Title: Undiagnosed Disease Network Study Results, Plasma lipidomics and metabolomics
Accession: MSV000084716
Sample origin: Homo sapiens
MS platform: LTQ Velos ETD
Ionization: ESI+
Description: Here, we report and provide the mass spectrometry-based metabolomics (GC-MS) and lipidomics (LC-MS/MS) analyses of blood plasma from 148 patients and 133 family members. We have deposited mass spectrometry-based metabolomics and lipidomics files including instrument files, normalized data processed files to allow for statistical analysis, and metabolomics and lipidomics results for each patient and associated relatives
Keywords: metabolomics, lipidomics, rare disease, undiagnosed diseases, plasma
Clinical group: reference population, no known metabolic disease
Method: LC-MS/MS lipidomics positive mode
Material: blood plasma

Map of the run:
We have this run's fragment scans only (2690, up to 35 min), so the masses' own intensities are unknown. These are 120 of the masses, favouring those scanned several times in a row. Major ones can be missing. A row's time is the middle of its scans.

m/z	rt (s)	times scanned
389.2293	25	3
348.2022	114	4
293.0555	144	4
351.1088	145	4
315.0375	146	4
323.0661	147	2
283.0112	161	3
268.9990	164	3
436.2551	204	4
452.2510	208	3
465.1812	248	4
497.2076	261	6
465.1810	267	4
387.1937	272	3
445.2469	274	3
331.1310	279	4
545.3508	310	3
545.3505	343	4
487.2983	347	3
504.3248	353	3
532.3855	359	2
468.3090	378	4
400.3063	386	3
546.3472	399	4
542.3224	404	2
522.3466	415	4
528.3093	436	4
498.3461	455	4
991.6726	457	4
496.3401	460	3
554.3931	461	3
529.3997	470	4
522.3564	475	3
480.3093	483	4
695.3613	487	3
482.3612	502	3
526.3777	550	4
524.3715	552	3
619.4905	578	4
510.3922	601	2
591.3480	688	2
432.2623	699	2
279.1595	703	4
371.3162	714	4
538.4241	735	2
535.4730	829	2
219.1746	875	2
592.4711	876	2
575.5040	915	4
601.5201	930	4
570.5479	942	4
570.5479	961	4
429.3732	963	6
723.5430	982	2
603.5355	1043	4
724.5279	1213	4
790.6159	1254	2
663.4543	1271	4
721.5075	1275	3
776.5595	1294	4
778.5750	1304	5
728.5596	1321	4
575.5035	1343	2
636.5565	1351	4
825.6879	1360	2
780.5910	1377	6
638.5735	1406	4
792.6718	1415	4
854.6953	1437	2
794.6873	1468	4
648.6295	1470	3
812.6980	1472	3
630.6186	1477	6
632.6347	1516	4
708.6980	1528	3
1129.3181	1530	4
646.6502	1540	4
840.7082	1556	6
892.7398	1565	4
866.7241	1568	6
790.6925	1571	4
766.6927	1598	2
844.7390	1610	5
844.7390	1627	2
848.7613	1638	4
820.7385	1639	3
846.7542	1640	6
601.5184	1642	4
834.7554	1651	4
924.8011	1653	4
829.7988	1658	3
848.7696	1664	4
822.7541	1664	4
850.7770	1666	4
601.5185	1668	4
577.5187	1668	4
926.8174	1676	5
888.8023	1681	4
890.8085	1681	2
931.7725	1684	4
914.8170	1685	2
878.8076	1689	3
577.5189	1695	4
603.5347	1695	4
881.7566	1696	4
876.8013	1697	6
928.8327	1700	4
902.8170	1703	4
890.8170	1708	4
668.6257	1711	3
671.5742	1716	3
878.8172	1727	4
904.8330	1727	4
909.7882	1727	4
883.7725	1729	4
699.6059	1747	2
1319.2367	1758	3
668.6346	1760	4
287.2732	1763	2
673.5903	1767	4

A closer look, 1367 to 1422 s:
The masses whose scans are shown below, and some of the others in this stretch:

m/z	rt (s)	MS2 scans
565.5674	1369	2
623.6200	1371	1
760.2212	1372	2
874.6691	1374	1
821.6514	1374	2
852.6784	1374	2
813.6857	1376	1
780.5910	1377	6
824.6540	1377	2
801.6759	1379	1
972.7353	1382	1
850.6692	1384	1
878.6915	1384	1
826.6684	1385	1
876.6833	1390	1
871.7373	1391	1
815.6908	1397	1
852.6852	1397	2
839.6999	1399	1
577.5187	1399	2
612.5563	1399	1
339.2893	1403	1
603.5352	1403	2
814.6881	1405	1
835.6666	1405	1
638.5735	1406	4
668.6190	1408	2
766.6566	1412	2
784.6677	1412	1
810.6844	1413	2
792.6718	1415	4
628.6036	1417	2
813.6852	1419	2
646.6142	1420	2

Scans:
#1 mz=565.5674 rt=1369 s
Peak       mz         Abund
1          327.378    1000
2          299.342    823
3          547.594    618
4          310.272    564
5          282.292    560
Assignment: Tentative composition C36H73N2O2+. A better scan would help confirm this.

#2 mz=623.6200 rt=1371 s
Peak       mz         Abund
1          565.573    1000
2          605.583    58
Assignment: Reads as inorganic or metal-containing ion. A better scan would help confirm this.

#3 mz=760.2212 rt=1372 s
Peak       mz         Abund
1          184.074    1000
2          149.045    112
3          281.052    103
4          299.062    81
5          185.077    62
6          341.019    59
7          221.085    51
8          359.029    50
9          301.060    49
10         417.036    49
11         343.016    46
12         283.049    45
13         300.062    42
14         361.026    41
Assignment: Reads as siloxane background ion.

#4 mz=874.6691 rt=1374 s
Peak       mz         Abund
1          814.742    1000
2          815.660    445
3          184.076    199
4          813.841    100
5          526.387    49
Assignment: Fragment formulas: 526.387 C26H57NO7P+, 184.076 C12H10NO+. Tentative composition C52H93NO7P+. Some main peaks are unassigned, so the spectrum may be mixed.

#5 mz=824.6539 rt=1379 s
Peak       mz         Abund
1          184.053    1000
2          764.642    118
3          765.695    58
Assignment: Likely formula C48H92NO8P ([M+H-H2O]+, ion C48H91NO7P+).

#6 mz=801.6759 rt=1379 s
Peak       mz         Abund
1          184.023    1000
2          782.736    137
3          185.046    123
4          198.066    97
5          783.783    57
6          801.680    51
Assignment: Tentative composition C46H92N2O6P+. The selected precursor is its M+2 isotope peak.

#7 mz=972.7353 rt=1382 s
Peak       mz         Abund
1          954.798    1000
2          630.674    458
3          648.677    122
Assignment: Tentative composition C54H102NO13+. A better scan would help confirm this. Some main peaks are unassigned, so the spectrum may be mixed.

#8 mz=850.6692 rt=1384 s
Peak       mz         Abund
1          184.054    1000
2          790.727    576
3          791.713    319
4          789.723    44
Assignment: Tentative composition C50H93NO7P+. A better scan would help confirm this.

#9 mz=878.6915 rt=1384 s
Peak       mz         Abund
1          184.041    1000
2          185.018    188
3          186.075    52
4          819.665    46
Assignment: Tentative composition C52H95NO7P+. The selected precursor is its M+2 isotope peak.

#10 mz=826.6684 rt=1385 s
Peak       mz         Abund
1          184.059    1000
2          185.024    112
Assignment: Tentative composition C48H93NO7P+.

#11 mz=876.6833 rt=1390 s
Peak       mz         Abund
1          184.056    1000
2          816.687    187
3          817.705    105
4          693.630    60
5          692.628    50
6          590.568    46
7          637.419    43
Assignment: Tentative composition C52H95NO7P+. A better scan would help confirm this. Some main peaks are unassigned, so the spectrum may be mixed.

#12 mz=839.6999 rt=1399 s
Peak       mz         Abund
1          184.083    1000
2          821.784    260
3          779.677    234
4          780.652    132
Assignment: Ion formula C49H96N2O6P+; adduct and structure open. A better scan would help confirm this.

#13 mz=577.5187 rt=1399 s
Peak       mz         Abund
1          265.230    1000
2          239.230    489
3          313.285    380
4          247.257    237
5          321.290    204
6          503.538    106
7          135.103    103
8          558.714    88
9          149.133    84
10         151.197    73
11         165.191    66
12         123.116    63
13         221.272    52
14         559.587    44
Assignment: Tentative composition C37H69O4+. A better scan would help confirm this.

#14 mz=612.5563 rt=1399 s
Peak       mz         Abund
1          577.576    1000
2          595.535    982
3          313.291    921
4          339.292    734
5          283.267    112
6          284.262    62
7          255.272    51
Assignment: Tentative composition C37H74NO5+. A better scan would help confirm this.

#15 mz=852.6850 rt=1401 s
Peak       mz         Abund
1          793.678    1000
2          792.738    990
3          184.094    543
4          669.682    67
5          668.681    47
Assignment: Tentative composition C50H95NO7P+. A better scan would help confirm this.

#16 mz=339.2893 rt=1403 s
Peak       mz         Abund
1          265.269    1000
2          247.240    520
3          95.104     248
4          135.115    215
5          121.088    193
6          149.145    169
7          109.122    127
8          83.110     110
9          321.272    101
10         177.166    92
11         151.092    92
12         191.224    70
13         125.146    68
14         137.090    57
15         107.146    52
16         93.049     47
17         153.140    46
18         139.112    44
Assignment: Ion formula C21H39O3+; adduct and structure open. A better scan would help confirm this. Some main peaks are unassigned, so the spectrum may be mixed.

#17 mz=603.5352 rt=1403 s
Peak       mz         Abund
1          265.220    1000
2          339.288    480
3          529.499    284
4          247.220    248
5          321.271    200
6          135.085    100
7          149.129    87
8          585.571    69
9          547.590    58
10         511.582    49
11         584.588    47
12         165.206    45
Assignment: Tentative composition C39H71O4+.

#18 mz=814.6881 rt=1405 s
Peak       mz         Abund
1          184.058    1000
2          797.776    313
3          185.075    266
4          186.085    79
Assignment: Tentative composition C47H94N2O6P+. The selected precursor is its M+1 isotope peak.

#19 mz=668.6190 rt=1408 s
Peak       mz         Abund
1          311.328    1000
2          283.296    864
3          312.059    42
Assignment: Tentative composition C41H82NO5+. A better scan would help confirm this. Some main peaks are unassigned, so the spectrum may be mixed.

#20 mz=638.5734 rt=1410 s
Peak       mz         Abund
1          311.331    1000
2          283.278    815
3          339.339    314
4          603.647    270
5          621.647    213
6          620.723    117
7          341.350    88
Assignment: Tentative composition C39H76NO5+. Some main peaks are unassigned, so the spectrum may be mixed.

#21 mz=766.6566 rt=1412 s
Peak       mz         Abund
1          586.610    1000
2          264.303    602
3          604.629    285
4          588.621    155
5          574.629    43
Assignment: Ion formula C46H88NO7+; adduct and structure open. A better scan would help confirm this.

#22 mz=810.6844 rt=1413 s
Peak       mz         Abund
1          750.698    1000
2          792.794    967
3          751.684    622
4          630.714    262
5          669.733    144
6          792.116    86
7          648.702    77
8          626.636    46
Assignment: Likely formula C48H91NO8 ([M+H]+, ion C48H92NO8+). A better scan would help confirm this.

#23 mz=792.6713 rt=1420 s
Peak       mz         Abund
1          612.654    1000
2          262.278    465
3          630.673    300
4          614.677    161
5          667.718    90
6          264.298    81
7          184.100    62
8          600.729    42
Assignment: Tentative composition C48H90NO7+. A better scan would help confirm this.

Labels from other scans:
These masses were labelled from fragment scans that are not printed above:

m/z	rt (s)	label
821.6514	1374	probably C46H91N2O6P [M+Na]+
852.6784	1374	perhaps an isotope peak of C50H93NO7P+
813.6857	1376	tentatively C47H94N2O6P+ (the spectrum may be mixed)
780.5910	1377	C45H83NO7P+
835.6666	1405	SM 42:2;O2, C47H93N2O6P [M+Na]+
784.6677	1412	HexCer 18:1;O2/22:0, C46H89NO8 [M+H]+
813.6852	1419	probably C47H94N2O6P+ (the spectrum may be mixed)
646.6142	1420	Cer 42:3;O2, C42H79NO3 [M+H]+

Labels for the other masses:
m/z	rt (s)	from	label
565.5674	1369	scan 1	tentatively C36H73N2O2+
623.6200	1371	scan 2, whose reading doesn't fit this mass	no label
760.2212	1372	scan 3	probably a siloxane background ion
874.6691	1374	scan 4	tentatively C52H93NO7P+ (the spectrum may be mixed)
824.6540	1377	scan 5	probably C48H92NO8P [M+H-H2O]+
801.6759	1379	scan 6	perhaps an isotope peak of C46H92N2O6P+
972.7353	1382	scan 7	tentatively C54H102NO13+ (the spectrum may be mixed)
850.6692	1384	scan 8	tentatively C50H93NO7P+
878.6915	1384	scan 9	perhaps an isotope peak of C52H95NO7P+
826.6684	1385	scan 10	tentatively C48H93NO7P+
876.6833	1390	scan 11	tentatively C52H95NO7P+ (the spectrum may be mixed)
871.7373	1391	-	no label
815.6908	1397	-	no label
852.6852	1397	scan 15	tentatively C50H95NO7P+
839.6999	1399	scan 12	probably C49H96N2O6P+
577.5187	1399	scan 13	tentatively C37H69O4+
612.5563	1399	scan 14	tentatively C37H74NO5+
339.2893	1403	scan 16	probably C21H39O3+ (the spectrum may be mixed)
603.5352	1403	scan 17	tentatively C39H71O4+
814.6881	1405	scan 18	perhaps an isotope peak of C47H94N2O6P+
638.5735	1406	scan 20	tentatively C39H76NO5+ (the spectrum may be mixed)
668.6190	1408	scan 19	tentatively C41H82NO5+ (the spectrum may be mixed)
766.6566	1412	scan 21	probably C46H88NO7+
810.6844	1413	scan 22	probably C48H91NO8 [M+H]+
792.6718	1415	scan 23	tentatively C48H90NO7+
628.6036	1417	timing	probably [M+H-H2O]+ of the molecule that gives 646.6142 (Cer 42:3;O2)

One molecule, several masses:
- At 1420 s, 2 masses probably come from one molecule, Cer 42:3;O2 (C42H79NO3): 646.6142 [M+H]+ and 628.6036 [M+H-H2O]+.